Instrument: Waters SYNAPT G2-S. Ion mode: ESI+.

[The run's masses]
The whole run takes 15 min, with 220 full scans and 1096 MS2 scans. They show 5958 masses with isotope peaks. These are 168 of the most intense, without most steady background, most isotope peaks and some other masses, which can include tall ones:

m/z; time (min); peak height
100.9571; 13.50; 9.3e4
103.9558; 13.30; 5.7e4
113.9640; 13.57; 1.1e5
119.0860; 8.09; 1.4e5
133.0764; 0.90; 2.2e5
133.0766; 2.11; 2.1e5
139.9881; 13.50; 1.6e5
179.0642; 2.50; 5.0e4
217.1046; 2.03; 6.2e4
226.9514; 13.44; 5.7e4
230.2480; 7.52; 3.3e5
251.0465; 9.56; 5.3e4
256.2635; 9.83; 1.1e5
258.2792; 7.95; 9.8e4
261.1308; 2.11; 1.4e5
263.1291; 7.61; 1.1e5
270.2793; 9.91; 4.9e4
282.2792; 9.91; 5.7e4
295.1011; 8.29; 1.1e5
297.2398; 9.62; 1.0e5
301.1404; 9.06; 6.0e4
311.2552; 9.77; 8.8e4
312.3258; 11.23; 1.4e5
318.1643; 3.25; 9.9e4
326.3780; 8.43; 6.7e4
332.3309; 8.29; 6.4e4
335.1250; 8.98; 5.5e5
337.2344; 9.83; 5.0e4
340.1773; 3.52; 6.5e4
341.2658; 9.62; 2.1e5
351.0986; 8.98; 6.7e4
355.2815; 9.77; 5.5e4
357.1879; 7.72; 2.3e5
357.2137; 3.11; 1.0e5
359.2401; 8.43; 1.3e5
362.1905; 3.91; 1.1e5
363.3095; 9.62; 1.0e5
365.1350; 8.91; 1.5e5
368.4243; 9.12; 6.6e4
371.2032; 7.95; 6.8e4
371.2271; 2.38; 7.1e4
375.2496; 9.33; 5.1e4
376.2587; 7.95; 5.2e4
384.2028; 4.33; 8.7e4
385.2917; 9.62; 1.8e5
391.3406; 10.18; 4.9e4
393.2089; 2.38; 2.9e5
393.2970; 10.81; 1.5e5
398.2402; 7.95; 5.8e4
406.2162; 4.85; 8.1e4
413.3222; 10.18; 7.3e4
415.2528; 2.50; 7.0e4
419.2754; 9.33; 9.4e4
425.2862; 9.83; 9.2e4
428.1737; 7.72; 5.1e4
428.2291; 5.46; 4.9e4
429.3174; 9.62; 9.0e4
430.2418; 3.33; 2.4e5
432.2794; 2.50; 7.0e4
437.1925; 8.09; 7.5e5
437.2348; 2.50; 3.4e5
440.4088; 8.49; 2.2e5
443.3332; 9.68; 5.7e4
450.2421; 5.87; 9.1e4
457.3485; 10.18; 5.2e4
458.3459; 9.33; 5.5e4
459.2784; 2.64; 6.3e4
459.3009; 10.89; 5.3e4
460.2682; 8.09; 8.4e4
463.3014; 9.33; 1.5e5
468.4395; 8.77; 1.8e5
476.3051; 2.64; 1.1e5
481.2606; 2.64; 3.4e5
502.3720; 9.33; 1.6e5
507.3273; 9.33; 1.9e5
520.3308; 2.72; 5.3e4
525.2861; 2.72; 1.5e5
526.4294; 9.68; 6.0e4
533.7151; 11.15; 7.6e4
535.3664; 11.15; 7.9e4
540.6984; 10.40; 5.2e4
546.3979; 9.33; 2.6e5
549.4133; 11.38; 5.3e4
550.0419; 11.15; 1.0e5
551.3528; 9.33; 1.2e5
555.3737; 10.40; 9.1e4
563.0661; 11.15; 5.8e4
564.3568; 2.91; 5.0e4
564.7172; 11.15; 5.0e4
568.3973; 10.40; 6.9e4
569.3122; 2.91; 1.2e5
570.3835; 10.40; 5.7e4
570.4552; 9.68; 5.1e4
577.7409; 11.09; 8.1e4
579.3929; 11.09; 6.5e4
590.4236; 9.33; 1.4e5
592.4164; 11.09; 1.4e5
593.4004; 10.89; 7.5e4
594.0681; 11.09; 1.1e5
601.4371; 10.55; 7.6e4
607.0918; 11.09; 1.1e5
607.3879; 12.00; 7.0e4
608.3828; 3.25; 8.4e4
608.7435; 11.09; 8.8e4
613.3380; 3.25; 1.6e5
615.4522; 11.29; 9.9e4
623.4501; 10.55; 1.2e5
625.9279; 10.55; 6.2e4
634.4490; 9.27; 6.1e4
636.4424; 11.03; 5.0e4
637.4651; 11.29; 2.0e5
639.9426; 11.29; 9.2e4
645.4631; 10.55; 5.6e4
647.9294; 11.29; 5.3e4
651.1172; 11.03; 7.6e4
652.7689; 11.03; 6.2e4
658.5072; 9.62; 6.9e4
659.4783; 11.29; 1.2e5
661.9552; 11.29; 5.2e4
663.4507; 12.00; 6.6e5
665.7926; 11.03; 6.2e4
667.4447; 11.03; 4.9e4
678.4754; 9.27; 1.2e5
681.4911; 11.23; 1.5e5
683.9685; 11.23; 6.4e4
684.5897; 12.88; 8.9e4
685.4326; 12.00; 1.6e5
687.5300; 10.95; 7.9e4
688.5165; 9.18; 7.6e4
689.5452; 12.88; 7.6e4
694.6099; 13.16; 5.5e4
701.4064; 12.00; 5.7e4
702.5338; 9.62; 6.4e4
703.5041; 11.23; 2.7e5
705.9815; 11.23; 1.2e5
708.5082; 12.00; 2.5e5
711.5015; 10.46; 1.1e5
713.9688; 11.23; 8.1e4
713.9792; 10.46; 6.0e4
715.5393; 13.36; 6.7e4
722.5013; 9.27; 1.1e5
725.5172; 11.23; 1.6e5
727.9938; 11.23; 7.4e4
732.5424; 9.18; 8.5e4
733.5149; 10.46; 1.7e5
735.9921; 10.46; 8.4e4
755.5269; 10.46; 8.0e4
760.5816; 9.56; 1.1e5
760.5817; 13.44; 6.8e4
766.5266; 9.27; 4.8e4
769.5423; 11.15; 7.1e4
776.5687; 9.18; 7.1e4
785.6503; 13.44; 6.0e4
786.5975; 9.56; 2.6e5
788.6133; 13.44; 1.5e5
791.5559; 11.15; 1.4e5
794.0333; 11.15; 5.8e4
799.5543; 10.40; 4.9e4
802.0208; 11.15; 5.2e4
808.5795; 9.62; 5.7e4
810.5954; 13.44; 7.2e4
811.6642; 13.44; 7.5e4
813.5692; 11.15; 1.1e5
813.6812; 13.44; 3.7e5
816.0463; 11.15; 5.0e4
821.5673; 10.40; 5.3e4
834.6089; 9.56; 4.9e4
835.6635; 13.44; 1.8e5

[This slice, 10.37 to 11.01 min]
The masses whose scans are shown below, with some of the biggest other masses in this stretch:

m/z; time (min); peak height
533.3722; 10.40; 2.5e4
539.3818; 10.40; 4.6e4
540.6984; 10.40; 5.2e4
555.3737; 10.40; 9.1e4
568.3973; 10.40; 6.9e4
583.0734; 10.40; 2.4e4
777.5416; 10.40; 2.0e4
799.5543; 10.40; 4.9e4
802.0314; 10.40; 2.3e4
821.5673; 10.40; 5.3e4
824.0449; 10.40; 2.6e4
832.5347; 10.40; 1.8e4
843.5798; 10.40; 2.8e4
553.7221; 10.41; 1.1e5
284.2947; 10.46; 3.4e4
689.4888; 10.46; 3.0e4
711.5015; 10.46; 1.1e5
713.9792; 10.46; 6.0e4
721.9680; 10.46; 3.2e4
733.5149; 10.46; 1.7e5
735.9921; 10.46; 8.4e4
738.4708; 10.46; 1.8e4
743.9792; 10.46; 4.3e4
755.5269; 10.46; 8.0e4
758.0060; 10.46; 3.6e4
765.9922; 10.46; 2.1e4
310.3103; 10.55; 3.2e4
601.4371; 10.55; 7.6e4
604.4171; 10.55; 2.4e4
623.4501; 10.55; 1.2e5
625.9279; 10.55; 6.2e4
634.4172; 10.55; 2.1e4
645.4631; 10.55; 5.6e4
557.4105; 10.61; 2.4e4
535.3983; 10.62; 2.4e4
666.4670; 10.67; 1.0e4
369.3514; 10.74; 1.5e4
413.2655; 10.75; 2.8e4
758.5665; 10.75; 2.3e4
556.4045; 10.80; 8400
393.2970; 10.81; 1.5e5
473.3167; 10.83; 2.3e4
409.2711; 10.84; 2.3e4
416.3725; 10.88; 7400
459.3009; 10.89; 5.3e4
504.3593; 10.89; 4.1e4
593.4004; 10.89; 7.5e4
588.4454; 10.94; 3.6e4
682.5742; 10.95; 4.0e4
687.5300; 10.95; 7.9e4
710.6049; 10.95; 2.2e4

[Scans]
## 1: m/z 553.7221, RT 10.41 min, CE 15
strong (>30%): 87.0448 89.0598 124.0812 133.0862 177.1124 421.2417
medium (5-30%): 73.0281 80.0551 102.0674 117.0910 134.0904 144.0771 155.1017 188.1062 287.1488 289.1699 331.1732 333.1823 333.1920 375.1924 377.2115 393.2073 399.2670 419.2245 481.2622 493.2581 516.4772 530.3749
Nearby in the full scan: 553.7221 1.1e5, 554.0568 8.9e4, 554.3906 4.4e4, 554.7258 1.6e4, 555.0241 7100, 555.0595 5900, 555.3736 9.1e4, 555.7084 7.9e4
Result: No confident formula. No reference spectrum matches. The spectrum may be mixed.

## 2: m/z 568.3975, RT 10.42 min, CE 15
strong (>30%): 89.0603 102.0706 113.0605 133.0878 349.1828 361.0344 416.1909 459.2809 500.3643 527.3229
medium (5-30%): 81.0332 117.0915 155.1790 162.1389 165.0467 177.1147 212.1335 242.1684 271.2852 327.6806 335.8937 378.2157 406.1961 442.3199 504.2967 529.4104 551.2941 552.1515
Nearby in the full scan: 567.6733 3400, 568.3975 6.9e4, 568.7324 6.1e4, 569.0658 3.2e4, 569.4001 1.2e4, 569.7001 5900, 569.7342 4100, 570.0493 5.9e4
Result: No confident formula. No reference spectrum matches. The spectrum may be mixed.

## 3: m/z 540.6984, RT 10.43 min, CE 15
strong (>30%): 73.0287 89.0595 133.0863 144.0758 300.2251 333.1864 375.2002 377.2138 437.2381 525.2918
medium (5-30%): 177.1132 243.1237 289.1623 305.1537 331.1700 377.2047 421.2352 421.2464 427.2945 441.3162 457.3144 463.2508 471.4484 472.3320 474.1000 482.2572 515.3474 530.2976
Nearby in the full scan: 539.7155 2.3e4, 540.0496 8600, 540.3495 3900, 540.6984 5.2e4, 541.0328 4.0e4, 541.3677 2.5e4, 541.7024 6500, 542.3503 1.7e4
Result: No confident formula. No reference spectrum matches. The spectrum may be mixed.

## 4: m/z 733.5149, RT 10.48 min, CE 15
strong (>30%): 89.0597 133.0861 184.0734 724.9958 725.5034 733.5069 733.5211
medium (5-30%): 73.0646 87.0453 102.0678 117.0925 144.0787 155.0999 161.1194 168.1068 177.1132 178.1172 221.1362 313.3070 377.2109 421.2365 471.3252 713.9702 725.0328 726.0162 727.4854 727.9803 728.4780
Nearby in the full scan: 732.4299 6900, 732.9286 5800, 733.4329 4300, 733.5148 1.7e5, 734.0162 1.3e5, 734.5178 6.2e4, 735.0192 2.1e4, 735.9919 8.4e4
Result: No confident formula. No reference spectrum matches.

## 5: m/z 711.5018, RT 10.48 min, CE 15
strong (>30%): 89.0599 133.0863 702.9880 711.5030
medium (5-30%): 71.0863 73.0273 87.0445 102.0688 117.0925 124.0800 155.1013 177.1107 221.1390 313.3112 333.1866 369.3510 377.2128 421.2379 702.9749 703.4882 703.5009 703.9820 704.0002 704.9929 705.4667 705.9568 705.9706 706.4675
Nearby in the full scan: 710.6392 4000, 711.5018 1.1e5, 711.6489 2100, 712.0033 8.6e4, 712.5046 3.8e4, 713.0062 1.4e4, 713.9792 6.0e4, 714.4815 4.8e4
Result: No confident formula. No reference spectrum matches. The spectrum may be mixed.

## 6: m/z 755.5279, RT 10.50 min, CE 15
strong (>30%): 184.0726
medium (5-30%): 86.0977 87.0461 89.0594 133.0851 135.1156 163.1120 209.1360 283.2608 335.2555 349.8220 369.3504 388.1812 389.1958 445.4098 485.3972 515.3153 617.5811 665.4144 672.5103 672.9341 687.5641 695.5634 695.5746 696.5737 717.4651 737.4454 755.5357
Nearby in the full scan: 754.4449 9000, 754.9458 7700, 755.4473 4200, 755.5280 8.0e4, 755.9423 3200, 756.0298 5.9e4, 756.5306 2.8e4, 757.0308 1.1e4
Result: No confident formula. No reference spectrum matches. The spectrum may be mixed.

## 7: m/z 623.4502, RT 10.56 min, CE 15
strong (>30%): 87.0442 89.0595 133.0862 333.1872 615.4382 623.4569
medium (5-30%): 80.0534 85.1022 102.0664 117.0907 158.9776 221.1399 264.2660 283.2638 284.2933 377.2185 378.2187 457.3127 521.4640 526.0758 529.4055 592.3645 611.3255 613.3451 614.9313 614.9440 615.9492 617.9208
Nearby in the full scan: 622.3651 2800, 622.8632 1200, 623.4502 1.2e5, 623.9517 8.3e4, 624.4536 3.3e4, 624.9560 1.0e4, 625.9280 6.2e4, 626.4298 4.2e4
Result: No confident formula. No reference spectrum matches.

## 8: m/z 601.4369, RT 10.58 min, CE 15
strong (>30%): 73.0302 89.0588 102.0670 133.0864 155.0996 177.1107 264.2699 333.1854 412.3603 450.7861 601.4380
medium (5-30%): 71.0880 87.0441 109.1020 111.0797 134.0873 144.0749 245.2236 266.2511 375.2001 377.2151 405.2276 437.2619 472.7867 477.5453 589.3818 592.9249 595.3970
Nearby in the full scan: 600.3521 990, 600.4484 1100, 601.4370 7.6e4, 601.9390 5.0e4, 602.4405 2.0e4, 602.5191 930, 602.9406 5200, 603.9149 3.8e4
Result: No confident formula. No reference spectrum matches.

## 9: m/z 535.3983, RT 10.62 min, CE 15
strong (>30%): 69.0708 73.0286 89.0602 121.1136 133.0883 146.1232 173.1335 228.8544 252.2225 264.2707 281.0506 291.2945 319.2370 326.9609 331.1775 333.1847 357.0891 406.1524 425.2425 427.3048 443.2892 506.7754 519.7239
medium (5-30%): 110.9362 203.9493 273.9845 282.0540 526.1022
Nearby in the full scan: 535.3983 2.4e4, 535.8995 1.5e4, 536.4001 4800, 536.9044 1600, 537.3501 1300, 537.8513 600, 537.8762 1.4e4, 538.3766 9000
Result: No confident formula. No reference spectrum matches.

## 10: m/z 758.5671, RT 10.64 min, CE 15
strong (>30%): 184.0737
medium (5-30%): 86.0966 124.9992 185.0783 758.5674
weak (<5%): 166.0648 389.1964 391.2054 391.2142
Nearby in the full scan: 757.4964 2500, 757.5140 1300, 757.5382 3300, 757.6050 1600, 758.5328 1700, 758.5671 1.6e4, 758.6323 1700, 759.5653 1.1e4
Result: Lipid PC 34:2 (C42H80NO8P, [M+H]+), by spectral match. Only the total of carbons and double bonds is known. (phosphatidylcholine).
Peaks:
86.0966 = C5H12N+
124.9992 = C2H6O4P+
184.0737 = C5H15NO4P+
758.5674 = C42H81NO8P+ (precursor)

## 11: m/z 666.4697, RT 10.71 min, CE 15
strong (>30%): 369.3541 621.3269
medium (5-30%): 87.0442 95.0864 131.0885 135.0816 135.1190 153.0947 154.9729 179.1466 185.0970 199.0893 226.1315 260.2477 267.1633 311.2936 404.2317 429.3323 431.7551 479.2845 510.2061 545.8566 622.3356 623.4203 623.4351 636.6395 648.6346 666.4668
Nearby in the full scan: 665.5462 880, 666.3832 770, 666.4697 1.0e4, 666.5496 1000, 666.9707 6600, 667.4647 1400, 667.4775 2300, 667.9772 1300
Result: No confident formula. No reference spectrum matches. The spectrum may be mixed.

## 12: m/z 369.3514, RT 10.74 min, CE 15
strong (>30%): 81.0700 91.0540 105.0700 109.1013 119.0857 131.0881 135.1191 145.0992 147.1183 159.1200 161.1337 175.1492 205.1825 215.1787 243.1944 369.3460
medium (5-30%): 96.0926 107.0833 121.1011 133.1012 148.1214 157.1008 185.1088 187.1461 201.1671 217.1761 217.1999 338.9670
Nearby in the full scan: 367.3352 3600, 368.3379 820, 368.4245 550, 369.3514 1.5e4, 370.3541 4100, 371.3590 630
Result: Tentative composition C27H45+.

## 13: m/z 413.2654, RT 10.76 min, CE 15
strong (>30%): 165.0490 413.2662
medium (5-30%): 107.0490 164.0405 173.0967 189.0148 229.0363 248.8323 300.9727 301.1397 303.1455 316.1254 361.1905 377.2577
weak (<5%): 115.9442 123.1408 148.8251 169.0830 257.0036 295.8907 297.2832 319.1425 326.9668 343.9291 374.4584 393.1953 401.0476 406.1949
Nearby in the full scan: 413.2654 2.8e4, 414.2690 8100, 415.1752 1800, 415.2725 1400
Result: Tentative composition C24H38NaO4+.

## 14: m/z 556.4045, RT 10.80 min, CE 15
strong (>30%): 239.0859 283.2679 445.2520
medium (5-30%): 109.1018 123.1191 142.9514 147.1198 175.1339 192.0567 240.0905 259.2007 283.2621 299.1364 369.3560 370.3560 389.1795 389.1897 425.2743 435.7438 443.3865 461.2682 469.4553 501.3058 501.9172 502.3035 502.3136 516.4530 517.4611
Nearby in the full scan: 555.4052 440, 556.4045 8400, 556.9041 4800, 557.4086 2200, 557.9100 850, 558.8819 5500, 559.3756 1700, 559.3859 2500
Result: No confident formula. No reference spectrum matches. The spectrum may be mixed.

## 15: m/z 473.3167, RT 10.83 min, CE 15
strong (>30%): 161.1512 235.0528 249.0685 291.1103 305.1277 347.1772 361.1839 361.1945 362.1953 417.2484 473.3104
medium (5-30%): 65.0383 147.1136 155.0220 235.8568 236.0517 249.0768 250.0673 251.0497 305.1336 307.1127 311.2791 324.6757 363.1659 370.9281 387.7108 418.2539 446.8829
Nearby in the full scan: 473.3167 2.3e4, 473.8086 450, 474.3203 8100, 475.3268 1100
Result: Composition C29H46O3P+; not identified further. This scan alone may not settle the call. Much of the strong signal is not assigned to this ion.

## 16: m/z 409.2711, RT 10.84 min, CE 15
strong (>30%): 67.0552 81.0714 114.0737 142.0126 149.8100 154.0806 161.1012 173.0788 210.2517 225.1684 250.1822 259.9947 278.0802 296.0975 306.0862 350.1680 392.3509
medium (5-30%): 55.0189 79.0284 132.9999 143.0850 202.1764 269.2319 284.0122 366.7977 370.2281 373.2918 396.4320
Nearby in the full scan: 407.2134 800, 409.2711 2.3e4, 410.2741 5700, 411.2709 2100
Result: No confident formula. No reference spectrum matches.

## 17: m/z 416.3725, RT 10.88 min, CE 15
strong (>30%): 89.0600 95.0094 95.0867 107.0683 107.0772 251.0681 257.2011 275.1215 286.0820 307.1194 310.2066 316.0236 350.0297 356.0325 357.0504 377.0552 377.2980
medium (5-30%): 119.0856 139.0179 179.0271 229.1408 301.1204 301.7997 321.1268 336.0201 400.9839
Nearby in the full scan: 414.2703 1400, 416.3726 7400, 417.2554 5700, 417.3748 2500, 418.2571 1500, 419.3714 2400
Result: No confident formula. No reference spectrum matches.

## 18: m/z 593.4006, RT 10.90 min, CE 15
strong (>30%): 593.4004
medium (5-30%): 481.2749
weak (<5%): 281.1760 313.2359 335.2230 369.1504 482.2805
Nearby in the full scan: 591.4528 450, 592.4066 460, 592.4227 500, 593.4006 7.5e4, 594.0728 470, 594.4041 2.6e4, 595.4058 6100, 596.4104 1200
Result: C32H58NaO8+; most likely C32H58O8 as [M+Na]+. No structure assigned. Confidence 0.97. Class: Fatty Acyls.
Peaks:
281.1760 = C16H25O4+
335.2230 = C20H31O4+
369.1504 = C16H26NaO8+
481.2749 = C24H42NaO8+ loss of C8H16
593.4004 = C32H58NaO8+ (precursor)

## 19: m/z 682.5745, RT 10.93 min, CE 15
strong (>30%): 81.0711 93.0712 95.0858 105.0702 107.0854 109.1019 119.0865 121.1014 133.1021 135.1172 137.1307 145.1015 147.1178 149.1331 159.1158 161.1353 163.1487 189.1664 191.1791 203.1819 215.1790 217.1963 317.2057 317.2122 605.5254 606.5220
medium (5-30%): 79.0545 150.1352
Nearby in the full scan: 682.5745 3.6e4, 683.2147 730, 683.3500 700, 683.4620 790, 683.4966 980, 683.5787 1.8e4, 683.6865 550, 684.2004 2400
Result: No confident formula. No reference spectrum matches.

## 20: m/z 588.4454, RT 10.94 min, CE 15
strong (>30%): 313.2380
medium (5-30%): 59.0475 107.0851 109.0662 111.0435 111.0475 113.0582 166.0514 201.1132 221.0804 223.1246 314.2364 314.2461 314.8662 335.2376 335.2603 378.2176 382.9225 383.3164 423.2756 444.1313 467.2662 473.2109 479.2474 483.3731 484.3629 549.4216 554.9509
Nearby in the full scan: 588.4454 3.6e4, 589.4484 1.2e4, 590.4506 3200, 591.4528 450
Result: C32H62NO8+; most likely C32H58O8 as [M+NH4]+. No structure assigned. Another ion of the same compound would help confirm this. Confidence 0.87.
Peaks:
107.0851 = C8H11+
111.0435 = C6H7O2+
201.1132 = C10H17O4+
221.0804 = C12H13O4+
313.2380 = C18H33O4+
383.3164 = C23H43O4+
483.3731 = C31H49NO3+•
484.3629 = C27H50NO6+ loss of C5H12O2

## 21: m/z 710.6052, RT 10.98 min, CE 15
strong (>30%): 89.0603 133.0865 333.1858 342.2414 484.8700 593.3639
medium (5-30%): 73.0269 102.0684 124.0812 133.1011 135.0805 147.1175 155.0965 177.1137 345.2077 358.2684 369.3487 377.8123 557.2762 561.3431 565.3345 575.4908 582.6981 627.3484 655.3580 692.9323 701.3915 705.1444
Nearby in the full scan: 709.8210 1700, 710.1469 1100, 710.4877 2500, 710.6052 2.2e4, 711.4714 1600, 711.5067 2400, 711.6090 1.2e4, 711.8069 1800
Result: No confident formula. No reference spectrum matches.

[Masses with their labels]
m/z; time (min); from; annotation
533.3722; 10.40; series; likely an ethoxylated polymer, one of a series with steps of C2H4O
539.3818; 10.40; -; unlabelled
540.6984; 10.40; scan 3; unlabelled
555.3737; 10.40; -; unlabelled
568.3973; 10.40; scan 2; unlabelled
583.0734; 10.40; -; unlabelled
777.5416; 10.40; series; likely an ethoxylated polymer, one of a series with steps of C2H4O
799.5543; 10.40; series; likely an ethoxylated polymer, one of a series with steps of C2H4O
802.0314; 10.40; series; likely an ethoxylated polymer, one of a series with steps of C2H4O
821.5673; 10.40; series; likely an ethoxylated polymer, one of a series with steps of C2H4O
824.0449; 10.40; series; likely an ethoxylated polymer, one of a series with steps of C2H4O
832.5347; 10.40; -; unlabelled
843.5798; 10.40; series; likely an ethoxylated polymer, one of a series with steps of C2H4O
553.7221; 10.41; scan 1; unlabelled
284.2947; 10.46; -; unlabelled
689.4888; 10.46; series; likely an ethoxylated polymer, one of a series with steps of C2H4O
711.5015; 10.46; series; likely an ethoxylated polymer, one of a series with steps of C2H4O
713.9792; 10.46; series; likely an ethoxylated polymer, one of a series with steps of C2H4O
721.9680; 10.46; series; likely an ethoxylated polymer, one of a series with steps of C2H4O
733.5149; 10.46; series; likely an ethoxylated polymer, one of a series with steps of C2H4O
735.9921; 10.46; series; likely an ethoxylated polymer, one of a series with steps of C2H4O
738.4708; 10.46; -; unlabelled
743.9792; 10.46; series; likely an ethoxylated polymer, one of a series with steps of C2H4O
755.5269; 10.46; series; likely an ethoxylated polymer, one of a series with steps of C2H4O
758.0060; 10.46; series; likely an ethoxylated polymer, one of a series with steps of C2H4O
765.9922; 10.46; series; likely an ethoxylated polymer, one of a series with steps of C2H4O
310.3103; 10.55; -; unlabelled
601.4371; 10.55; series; likely an ethoxylated polymer, one of a series with steps of C2H4O
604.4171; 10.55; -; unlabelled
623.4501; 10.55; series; likely an ethoxylated polymer, one of a series with steps of C2H4O
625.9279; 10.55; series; likely an ethoxylated polymer, one of a series with steps of C2H4O
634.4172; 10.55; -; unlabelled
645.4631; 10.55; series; likely an ethoxylated polymer, one of a series with steps of C2H4O
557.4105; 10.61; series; likely an ethoxylated polymer, one of a series with steps of C2H4O
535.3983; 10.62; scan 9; unlabelled
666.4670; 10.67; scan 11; unlabelled
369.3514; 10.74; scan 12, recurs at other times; tentatively C27H45+ (perhaps background, or a peak's tail)
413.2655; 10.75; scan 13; tentatively C24H38NaO4+
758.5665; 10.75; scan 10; putatively PC 34:2, C42H80NO8P [M+H]+
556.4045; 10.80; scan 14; unlabelled
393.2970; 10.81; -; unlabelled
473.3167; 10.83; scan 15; probably C29H46O3P+ (the spectrum may be mixed)
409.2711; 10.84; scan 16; unlabelled
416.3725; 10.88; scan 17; unlabelled
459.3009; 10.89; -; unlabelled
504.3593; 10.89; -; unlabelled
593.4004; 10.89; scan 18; probably C32H58O8 [M+Na]+
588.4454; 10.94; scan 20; probably C32H58O8 [M+NH4]+
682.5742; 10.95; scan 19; unlabelled
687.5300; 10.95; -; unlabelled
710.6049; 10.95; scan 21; unlabelled